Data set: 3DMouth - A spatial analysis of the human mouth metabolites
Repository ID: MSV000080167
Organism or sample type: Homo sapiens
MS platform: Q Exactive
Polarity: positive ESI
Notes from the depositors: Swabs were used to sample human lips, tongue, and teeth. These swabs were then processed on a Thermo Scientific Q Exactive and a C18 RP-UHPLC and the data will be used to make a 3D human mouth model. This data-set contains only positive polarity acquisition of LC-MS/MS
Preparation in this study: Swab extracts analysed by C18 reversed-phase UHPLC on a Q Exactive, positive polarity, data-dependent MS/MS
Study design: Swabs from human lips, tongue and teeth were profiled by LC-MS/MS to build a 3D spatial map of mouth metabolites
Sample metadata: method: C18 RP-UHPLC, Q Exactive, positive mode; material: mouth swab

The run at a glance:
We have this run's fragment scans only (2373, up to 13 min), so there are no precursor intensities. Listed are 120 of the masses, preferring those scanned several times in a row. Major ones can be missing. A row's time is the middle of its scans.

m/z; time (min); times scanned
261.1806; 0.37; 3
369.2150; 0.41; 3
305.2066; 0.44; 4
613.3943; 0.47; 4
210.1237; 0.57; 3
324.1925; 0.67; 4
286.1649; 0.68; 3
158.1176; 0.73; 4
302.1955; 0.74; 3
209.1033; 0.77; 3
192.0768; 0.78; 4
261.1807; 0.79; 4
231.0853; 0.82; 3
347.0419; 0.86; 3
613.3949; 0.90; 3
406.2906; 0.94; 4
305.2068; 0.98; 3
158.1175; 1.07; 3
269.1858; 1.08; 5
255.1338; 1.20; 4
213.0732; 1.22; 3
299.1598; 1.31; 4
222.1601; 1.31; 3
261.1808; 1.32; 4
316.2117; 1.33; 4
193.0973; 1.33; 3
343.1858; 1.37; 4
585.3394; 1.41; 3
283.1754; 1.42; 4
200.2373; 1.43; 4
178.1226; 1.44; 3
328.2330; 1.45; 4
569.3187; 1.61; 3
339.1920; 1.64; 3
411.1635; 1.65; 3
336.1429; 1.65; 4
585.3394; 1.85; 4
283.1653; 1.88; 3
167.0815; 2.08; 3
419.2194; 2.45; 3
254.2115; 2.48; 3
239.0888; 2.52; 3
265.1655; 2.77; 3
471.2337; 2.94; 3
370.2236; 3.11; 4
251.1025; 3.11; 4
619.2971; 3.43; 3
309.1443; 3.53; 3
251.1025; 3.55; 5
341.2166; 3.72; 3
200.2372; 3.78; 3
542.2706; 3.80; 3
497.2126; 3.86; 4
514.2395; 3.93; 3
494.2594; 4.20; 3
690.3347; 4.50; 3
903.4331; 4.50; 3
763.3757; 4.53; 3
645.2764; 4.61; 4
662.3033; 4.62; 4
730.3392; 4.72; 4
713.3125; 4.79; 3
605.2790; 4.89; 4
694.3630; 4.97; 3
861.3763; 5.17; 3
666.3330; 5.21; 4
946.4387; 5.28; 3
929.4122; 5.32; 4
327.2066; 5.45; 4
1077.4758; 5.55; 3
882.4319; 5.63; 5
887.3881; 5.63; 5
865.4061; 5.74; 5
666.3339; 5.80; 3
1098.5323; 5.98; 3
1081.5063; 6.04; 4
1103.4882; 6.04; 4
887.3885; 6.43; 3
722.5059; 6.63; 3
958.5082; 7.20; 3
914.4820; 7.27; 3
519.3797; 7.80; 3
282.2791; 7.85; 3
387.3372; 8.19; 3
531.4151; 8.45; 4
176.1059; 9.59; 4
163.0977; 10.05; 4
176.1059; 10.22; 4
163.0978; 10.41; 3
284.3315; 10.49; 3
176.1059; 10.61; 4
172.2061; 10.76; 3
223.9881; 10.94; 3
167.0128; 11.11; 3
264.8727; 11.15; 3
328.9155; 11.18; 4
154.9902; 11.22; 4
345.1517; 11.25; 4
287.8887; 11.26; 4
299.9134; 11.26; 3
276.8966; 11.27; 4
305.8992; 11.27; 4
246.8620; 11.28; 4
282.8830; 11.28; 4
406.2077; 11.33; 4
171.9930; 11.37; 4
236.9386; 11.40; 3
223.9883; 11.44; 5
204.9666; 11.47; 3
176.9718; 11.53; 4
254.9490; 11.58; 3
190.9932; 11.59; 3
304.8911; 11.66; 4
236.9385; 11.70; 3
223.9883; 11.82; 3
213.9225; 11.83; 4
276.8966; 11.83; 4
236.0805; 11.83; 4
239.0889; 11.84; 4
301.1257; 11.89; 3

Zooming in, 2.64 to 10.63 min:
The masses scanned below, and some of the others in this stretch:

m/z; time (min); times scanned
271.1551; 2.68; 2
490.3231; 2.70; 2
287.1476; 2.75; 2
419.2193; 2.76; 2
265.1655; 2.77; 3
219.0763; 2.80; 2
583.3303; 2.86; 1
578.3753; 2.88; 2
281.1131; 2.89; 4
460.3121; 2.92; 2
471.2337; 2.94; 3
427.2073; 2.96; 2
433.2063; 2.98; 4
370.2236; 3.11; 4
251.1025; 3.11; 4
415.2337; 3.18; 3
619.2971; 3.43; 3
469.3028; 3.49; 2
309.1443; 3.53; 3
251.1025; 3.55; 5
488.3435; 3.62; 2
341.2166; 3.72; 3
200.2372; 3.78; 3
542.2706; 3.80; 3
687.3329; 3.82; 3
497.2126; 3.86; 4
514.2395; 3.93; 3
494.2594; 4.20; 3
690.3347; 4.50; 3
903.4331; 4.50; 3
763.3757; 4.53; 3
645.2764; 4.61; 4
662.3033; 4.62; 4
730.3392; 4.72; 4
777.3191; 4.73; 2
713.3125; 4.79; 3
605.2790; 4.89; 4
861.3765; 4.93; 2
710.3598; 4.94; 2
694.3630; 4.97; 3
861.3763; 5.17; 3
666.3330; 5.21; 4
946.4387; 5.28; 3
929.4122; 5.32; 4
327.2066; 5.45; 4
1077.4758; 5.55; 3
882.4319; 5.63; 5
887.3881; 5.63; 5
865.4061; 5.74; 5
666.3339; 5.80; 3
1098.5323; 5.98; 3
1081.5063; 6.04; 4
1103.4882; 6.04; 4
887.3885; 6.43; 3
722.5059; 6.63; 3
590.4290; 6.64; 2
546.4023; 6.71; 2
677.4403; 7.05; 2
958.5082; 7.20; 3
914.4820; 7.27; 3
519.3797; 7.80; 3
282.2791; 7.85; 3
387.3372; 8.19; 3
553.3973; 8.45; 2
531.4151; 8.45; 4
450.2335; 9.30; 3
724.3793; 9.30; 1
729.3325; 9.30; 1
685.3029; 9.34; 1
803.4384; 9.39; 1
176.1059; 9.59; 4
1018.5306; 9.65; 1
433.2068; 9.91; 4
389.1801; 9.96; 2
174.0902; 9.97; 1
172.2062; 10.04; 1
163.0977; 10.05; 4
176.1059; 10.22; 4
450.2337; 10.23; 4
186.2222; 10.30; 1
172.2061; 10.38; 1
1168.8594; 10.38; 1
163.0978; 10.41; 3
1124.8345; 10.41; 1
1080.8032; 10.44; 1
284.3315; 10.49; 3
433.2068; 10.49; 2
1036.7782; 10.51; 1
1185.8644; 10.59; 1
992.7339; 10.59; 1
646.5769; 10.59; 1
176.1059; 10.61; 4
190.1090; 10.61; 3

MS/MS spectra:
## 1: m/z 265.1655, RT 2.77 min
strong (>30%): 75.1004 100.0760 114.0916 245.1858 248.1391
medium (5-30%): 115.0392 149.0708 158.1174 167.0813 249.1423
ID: Ion formula probably C13H21N4O2+. A better scan would help confirm this. Confidence 0.73.
Assigned peaks: 100.0760 C5H10NO+; 114.0916 C6H12NO+; 149.0708 C8H9N2O+; 158.1174 C8H16NO2+; 167.0813 C8H11N2O2+; 248.1391 C13H18N3O2+

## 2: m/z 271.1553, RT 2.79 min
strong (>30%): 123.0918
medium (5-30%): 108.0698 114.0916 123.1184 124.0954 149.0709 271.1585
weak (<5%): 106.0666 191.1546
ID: Ion C15H19N4O+, likely [M+H]+ of C15H18N4O; structure open. Confidence 0.72. Class: Benzene and substituted derivatives. A better scan would help confirm this.
Structure candidates for C15H18N4O [M+H]+, most likely first: 1,3-bis(3-amino-4-methylphenyl)urea, Cc1ccc(NC(=O)Nc2ccc(C)c(N)c2)cc1N (0.12); 1,3-bis(5-amino-2-methylphenyl)urea, Cc1ccc(N)cc1NC(=O)Nc1cc(N)ccc1C (0.10); other (0.78)
Assigned peaks: 106.0666 C7H8N+; 114.0916 C6H12NO+; 123.0918 C7H11N2+; 123.1184 C9H15+; 149.0709 C8H9N2O+; 271.1585 C15H19N4O+ (precursor)

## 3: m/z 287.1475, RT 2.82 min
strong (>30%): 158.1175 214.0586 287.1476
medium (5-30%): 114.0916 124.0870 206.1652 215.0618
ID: Ion formula probably C13H20N4NaO2+. This ion alone may not settle the call. Confidence 0.67.
Assigned peaks: 114.0916 C6H12NO+; 124.0870 C6H10N3+; 158.1175 C8H16NO2+; 206.1652 C12H20N3+; 214.0586 C9H9N3NaO2+; 287.1476 C13H20N4NaO2+ (precursor)

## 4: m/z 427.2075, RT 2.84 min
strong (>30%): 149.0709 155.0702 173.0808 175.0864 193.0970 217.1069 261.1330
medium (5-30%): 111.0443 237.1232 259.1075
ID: Ion C20H31N2O8+, likely [M+H]+ of C20H30N2O8; structure open. Confidence 0.88.
Assigned peaks: 111.0443 C6H7O2+; 149.0709 C8H9N2O+; 175.0864 C10H11N2O+; 193.0970 C10H13N2O2+; 217.1069 C10H17O5+; 237.1232 C12H17N2O3+; 261.1330 C12H21O6+

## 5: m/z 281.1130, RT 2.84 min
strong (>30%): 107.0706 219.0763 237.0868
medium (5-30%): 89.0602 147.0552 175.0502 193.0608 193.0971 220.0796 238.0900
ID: Ranked ion formulas (unconfirmed): C13H17N2O5+, score 0.64. The first would be C13H16N2O5 as [M+H]+. Under C13H17N2O5+: fragments: 237.0868 C11H13N2O4+, 219.0763 C11H11N2O3+, 193.0971 C10H13N2O2+, 193.0608 C9H9N2O3+, 175.0502 C9H7N2O2+, 147.0552 C8H7N2O+, 107.0706 C4H11O3+, 89.0602 C4H9O2+.

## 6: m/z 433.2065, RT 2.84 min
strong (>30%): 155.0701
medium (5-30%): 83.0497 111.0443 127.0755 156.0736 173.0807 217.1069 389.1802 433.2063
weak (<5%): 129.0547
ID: [M+H]+ of C20H32O10; best candidate, uncertain: 1,4,7,14,17,20-hexaoxacyclohexacosane-8,13,21,26-tetrone, O=C1CCCCC(=O)OCCOCCOC(=O)CCCCC(=O)OCCOCCO1. Confidence 0.67. Class: Carboxylic acids and derivatives.
Structure candidates for C20H32O10 [M+H]+, most likely first: 1,4,7,14,17,20-hexaoxacyclohexacosane-8,13,21,26-tetrone, O=C1CCCCC(=O)OCCOCCOC(=O)CCCCC(=O)OCCOCCO1 (0.67); other (0.33)
Assigned peaks: 83.0497 C5H7O+; 111.0443 C6H7O2+; 127.0755 C7H11O2+; 129.0547 C6H9O3+; 217.1069 C10H17O5+; 389.1802 C18H29O9+; 433.2063 C20H33O10+ (precursor)

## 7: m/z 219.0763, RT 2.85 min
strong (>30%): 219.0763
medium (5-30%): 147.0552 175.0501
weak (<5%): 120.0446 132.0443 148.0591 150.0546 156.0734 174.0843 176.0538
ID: Ion C11H11N2O3+, likely [M+H]+ of C11H10N2O3; structure open. Confidence 0.73.
Assigned peaks: 120.0446 C7H6NO+; 132.0443 C8H6NO+; 147.0552 C8H7N2O+; 150.0546 C8H8NO2+; 175.0501 C9H7N2O2+; 219.0763 C11H11N2O3+ (precursor)

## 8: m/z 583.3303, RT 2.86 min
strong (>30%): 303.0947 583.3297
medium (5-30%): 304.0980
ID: [M+Na]+ of C25H52O13; best candidate, uncertain: COCCOCCOCCOCCOCCOCCOCCOCCOCCOCCOCCOCCO. Confidence 0.64. Class: Organooxygen compounds. This ion alone may not settle the call.
Assigned peaks: 303.0947 C9H19O11+; 583.3297 C25H52NaO13+ (precursor)

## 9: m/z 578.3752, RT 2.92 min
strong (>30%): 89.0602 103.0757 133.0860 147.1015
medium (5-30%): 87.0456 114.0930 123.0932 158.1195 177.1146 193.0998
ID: Elutes with scan 8, and the two masses fit one molecule, C25H52O13, as [M+Na]+ there and [M+NH4]+ here. [M+NH4]+ of C25H52O13; best candidate, uncertain: COCCOCCOCCOCCOCCOCCOCCOCCOCCOCCOCCOCCO. Confidence 0.68. Class: Organooxygen compounds.
Structure candidates for C25H52O13 [M+NH4]+, most likely first: COCCOCCOCCOCCOCCOCCOCCOCCOCCOCCOCCOCCO (0.68); other (0.32)
Assigned peaks: 87.0456 C4H7O2+; 89.0602 C4H9O2+; 103.0757 C5H11O2+; 133.0860 C6H13O3+; 147.1015 C7H15O3+; 158.1195 C8H16NO2+; 193.0998 C15H13+

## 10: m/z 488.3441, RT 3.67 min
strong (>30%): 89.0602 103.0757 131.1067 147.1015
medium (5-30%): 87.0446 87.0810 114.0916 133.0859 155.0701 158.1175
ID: Ion formula C22H50NO10+; adduct and structure open. Confidence 0.91. Class: Organooxygen compounds.
Assigned peaks: 87.0446 C4H7O2+; 87.0810 C5H11O+; 89.0602 C4H9O2+; 103.0757 C5H11O2+; 131.1067 C7H15O2+; 133.0859 C6H13O3+; 147.1015 C7H15O3+; 158.1175 C8H16NO2+

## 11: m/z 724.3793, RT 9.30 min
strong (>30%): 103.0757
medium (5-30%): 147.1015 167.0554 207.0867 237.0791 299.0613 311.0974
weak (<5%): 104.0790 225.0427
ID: Ranked ion formulas (unconfirmed): C30H62NO16S+, score 0.47.

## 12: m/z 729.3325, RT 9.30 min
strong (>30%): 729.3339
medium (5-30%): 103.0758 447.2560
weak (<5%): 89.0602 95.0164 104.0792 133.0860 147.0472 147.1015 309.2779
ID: Low-mass fragments fit 89.0602 C4H9O2+. Commonly read as 89.0602 (polyethylene glycol unit), though other structures fit.

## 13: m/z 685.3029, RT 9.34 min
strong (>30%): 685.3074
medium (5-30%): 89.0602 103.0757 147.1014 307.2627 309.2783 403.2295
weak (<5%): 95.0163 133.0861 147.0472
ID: Low-mass fragments fit 89.0602 C4H9O2+. Commonly read as 89.0602 (polyethylene glycol unit), though other structures fit.

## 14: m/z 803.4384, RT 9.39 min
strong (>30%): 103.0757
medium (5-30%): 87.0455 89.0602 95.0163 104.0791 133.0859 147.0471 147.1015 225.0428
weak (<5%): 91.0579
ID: Low-mass fragments fit 89.0602 C4H9O2+, 87.0455 C4H7O2+.

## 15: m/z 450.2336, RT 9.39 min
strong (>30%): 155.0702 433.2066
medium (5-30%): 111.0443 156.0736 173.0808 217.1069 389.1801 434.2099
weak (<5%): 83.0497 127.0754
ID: Likely 1,4,7,14,17,20-hexaoxacyclohexacosane-8,13,21,26-tetrone, O=C1CCCCC(=O)OCCOCCOC(=O)CCCCC(=O)OCCOCCO1 (C20H32O10, [M+NH4]+). Confidence 0.74. Class: Carboxylic acids and derivatives.
Structure candidates for C20H32O10 [M+NH4]+, most likely first: 1,4,7,14,17,20-hexaoxacyclohexacosane-8,13,21,26-tetrone, O=C1CCCCC(=O)OCCOCCOC(=O)CCCCC(=O)OCCOCCO1 (0.74); other (0.26)
Assigned peaks: 83.0497 C5H7O+; 111.0443 C6H7O2+; 127.0754 C7H11O2+; 217.1069 C10H17O5+; 389.1801 C18H29O9+; 433.2066 C20H33O10+

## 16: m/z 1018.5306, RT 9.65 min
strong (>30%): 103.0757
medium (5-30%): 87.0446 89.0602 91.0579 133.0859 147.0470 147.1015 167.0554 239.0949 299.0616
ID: Low-mass fragments fit 89.0602 C4H9O2+, 87.0446 C4H7O2+.

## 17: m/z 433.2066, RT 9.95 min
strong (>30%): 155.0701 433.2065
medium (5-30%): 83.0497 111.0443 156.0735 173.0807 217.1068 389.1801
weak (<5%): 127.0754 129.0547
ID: [M+H]+ of C20H32O10; best candidate, uncertain: 1,4,7,14,17,20-hexaoxacyclohexacosane-8,13,21,26-tetrone, O=C1CCCCC(=O)OCCOCCOC(=O)CCCCC(=O)OCCOCCO1. Confidence 0.67. Class: Carboxylic acids and derivatives.
Structure candidates for C20H32O10 [M+H]+, most likely first: 1,4,7,14,17,20-hexaoxacyclohexacosane-8,13,21,26-tetrone, O=C1CCCCC(=O)OCCOCCOC(=O)CCCCC(=O)OCCOCCO1 (0.67); other (0.33)
Assigned peaks: 83.0497 C5H7O+; 111.0443 C6H7O2+; 127.0754 C7H11O2+; 129.0547 C6H9O3+; 217.1068 C10H17O5+; 389.1801 C18H29O9+; 433.2065 C20H33O10+ (precursor)

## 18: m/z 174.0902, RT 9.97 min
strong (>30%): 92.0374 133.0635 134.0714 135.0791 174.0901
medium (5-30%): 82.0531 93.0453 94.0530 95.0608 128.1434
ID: Ranked ion formulas (unconfirmed): C11H12NO+, score 0.60. The first would be C11H11NO as [M+H]+. Under C11H12NO+: peaks explained: 135.0791 C9H11O+, 133.0635 C9H9O+.

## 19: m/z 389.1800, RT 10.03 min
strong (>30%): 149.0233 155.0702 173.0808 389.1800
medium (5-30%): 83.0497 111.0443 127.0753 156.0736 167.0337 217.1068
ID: [M+H]+ of C18H28O9; best candidate, uncertain: 1,4,7,14,17-pentaoxacyclotricosane-8,13,18,23-tetrone, O=C1CCCCC(=O)OCCOC(=O)CCCCC(=O)OCCOCCO1. Confidence 0.65.
Structure candidates for C18H28O9 [M+H]+, most likely first: 1,4,7,14,17-pentaoxacyclotricosane-8,13,18,23-tetrone, O=C1CCCCC(=O)OCCOC(=O)CCCCC(=O)OCCOCCO1 (0.65); other (0.35)
Assigned peaks: 83.0497 C5H7O+; 111.0443 C6H7O2+; 127.0753 C7H11O2+; 149.0233 C8H5O3+; 167.0337 C8H7O4+; 217.1068 C10H17O5+; 389.1800 C18H29O9+ (precursor)

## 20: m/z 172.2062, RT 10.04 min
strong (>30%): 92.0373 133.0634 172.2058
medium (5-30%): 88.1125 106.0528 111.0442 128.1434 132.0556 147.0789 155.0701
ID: Ion formula probably C11H26N+. This spectrum alone may not be enough to confirm it.

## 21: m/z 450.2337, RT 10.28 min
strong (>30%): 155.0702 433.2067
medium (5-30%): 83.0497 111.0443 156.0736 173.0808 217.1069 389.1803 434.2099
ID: Likely 1,4,7,14,17,20-hexaoxacyclohexacosane-8,13,21,26-tetrone, O=C1CCCCC(=O)OCCOCCOC(=O)CCCCC(=O)OCCOCCO1 (C20H32O10, [M+NH4]+). Confidence 0.74. Class: Carboxylic acids and derivatives.
Structure candidates for C20H32O10 [M+NH4]+, most likely first: 1,4,7,14,17,20-hexaoxacyclohexacosane-8,13,21,26-tetrone, O=C1CCCCC(=O)OCCOCCOC(=O)CCCCC(=O)OCCOCCO1 (0.74); other (0.26)
Assigned peaks: 83.0497 C5H7O+; 111.0443 C6H7O2+; 217.1069 C10H17O5+; 389.1803 C18H29O9+; 433.2067 C20H33O10+

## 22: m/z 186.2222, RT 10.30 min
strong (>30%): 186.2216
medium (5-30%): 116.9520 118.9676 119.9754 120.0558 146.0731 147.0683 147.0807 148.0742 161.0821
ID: Ion formula probably C12H28N+. May be an in-source fragment.

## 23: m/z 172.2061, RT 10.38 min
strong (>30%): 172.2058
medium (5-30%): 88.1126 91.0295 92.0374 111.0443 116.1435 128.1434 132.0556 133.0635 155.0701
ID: Ion formula probably C11H26N+. This spectrum alone may not be enough to confirm it.

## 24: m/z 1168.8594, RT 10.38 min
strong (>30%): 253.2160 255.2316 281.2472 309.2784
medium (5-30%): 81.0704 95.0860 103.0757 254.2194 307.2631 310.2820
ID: Unknown.

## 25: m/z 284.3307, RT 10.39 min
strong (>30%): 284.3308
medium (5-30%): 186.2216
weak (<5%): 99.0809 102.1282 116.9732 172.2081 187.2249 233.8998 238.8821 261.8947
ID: Ion formula probably C19H42N+. A better scan would help confirm this. Confidence 0.81.
Assigned peaks: 102.1282 C6H16N+; 172.2081 C11H26N+; 186.2216 C12H28N+; 284.3308 C19H42N+ (precursor)

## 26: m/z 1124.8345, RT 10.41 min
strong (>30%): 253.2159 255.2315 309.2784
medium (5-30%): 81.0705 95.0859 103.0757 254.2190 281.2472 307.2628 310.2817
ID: Unknown.

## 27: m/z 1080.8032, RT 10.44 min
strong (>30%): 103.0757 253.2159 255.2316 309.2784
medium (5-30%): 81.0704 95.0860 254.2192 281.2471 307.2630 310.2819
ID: Not annotated.

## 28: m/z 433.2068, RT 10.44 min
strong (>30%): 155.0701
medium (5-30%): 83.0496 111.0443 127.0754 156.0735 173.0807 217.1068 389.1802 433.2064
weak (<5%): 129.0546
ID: [M+H]+ of C20H32O10; best candidate, uncertain: 1,4,7,14,17,20-hexaoxacyclohexacosane-8,13,21,26-tetrone, O=C1CCCCC(=O)OCCOCCOC(=O)CCCCC(=O)OCCOCCO1. Confidence 0.67. Class: Carboxylic acids and derivatives.
Structure candidates for C20H32O10 [M+H]+, most likely first: 1,4,7,14,17,20-hexaoxacyclohexacosane-8,13,21,26-tetrone, O=C1CCCCC(=O)OCCOCCOC(=O)CCCCC(=O)OCCOCCO1 (0.67); other (0.33)
Assigned peaks: 83.0496 C5H7O+; 111.0443 C6H7O2+; 127.0754 C7H11O2+; 129.0546 C6H9O3+; 217.1068 C10H17O5+; 389.1802 C18H29O9+; 433.2064 C20H33O10+ (precursor)

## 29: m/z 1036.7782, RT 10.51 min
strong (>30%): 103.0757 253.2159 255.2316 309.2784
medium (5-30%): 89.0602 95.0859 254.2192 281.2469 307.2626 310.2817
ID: Low-mass fragments fit 89.0602 C4H9O2+.

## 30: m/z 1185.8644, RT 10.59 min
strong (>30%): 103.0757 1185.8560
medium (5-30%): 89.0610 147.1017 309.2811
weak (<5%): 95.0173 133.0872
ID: Ion formula probably C64H122NaO17+. Confidence 0.62.
Assigned peaks: 103.0757 C5H11O2+; 147.1017 C7H15O3+; 309.2811 C20H37O2+; 1185.8560 C64H122NaO17+ (precursor)

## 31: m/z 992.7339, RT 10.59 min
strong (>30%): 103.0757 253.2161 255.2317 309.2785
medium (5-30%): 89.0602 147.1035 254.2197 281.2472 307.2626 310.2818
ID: Low-mass fragments fit 89.0602 C4H9O2+.

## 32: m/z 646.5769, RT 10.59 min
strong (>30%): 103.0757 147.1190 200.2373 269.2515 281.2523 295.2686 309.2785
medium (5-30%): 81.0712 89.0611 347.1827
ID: Ion formula probably C41H76NO4+. A better scan would help confirm this. Confidence 0.68.
Assigned peaks: 81.0712 C6H9+; 103.0757 C5H11O2+; 147.1190 C11H15+; 200.2373 C13H30N+; 269.2515 C17H33O2+; 309.2785 C20H37O2+

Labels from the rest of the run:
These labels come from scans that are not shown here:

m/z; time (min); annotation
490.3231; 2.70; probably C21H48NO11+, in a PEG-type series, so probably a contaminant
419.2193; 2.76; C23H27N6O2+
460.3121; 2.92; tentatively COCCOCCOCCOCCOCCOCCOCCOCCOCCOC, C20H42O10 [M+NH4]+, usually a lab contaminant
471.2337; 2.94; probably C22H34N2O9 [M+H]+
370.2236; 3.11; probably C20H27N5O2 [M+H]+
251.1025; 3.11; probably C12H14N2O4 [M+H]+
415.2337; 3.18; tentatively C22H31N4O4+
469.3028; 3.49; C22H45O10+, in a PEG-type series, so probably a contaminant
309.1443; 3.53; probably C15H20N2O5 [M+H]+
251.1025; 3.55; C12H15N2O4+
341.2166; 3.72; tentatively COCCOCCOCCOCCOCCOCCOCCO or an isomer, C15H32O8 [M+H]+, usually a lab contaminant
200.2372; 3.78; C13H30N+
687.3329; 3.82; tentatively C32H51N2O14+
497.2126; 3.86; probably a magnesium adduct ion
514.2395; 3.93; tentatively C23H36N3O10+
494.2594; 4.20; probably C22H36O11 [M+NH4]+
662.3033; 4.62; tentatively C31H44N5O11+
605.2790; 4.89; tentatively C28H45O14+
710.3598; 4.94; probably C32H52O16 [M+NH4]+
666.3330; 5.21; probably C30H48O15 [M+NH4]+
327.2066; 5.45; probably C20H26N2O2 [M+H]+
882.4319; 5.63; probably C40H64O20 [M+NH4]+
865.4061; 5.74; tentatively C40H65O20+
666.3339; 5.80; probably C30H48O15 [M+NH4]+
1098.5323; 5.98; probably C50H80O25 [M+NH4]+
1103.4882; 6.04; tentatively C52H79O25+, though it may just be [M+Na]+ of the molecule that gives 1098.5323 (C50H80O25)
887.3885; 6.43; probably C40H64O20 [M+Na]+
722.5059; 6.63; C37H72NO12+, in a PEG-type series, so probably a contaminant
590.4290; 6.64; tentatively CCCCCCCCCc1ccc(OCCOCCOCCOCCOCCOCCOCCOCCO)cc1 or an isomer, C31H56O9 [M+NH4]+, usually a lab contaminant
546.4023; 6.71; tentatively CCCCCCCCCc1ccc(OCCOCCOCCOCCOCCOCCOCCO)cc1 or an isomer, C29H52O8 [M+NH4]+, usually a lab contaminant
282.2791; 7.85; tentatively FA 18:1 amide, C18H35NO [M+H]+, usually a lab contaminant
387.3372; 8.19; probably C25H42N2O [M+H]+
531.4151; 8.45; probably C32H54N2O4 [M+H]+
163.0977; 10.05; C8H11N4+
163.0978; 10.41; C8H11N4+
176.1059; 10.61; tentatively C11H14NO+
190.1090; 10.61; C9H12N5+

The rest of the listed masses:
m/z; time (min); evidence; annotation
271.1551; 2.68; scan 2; probably C15H18N4O [M+H]+
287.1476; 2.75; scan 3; tentatively C13H20N4NaO2+
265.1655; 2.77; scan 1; tentatively C13H21N4O2+
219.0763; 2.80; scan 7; probably C11H10N2O3 [M+H]+
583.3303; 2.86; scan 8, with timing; probably [M+Na]+ of the molecule that gives 578.3753 (tentatively COCCOCCOCCOCCOCCOCCOCCOCCOCCOCCOCCOCCO), usually a lab contaminant
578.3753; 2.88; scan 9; tentatively COCCOCCOCCOCCOCCOCCOCCOCCOCCOCCOCCOCCO, C25H52O13 [M+NH4]+, usually a lab contaminant
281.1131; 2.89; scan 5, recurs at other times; unknown (perhaps background, or a peak's tail)
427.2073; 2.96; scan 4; probably C20H30N2O8 [M+H]+
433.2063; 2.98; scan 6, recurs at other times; tentatively 1,4,7,14,17,20-hexaoxacyclohexacosane-8,13,21,26-tetrone, C20H32O10 [M+H]+, usually a lab contaminant (perhaps background, or a peak's tail)
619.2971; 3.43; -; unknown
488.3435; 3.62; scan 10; C22H50NO10+, in a PEG-type series, so probably a contaminant
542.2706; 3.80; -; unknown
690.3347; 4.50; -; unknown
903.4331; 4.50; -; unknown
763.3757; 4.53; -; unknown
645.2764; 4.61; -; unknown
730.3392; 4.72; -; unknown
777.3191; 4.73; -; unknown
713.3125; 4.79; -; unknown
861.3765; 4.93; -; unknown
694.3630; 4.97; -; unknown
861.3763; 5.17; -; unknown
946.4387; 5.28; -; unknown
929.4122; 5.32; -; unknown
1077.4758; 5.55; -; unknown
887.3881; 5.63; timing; probably [M+Na]+ of the molecule that gives 882.4319 (C40H64O20)
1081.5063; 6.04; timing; probably [M+H]+ of the molecule that gives 1098.5323 (C50H80O25)
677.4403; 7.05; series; probably an ethoxylated polymer, in a series with steps of C2H4O
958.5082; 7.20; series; probably an ethoxylated polymer, in a series with steps of C2H4O
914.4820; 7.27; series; probably an ethoxylated polymer, in a series with steps of C2H4O
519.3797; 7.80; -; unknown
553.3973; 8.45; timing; probably [M+Na]+ of the molecule that gives 531.4151 (C32H54N2O4)
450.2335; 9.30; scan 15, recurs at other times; likely 1,4,7,14,17,20-hexaoxacyclohexacosane-8,13,21,26-tetrone, C20H32O10 [M+NH4]+, usually a lab contaminant (perhaps background, or a peak's tail)
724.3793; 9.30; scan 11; unknown
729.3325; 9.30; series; probably an ethoxylated polymer, in a series with steps of C2H4O
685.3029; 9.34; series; probably an ethoxylated polymer, in a series with steps of C2H4O
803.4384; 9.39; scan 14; unknown
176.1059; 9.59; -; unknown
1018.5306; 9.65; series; probably an ethoxylated polymer, in a series with steps of C2H4O
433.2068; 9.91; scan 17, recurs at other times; tentatively 1,4,7,14,17,20-hexaoxacyclohexacosane-8,13,21,26-tetrone, C20H32O10 [M+H]+, usually a lab contaminant (perhaps background, or a peak's tail)
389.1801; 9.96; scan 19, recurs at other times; tentatively 1,4,7,14,17-pentaoxacyclotricosane-8,13,18,23-tetrone, C18H28O9 [M+H]+, usually a lab contaminant (perhaps background, or a peak's tail)
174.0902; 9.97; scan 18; unknown
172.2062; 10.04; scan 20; tentatively C11H26N+
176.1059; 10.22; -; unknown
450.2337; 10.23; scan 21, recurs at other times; likely 1,4,7,14,17,20-hexaoxacyclohexacosane-8,13,21,26-tetrone, C20H32O10 [M+NH4]+, usually a lab contaminant (perhaps background, or a peak's tail)
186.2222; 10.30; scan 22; tentatively C12H28N+
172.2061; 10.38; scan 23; tentatively C11H26N+
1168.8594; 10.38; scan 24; unknown
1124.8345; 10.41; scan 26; unknown
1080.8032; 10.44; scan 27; unknown
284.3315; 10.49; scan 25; tentatively C19H42N+
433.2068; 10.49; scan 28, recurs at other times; tentatively 1,4,7,14,17,20-hexaoxacyclohexacosane-8,13,21,26-tetrone, C20H32O10 [M+H]+, usually a lab contaminant (perhaps background, or a peak's tail)
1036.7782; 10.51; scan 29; unknown
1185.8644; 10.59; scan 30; tentatively C64H122NaO17+
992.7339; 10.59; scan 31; unknown
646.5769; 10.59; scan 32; tentatively C41H76NO4+

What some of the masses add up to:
- At 2.88 min, 2 masses probably come from one molecule, tentatively COCCOCCOCCOCCOCCOCCOCCOCCOCCOCCOCCOCCO (C25H52O13), usually a lab contaminant: 578.3753 [M+NH4]+ and 583.3303 [M+Na]+.
- At 5.63 min, 2 masses probably come from one molecule, C40H64O20: 882.4319 [M+NH4]+ and 887.3881 [M+Na]+.
- At 5.98 min, 2 masses probably come from one molecule, C50H80O25: 1098.5323 [M+NH4]+ and 1081.5063 [M+H]+.
- At 8.45 min, 2 masses probably come from one molecule, C32H54N2O4: 531.4151 [M+H]+ and 553.3973 [M+Na]+.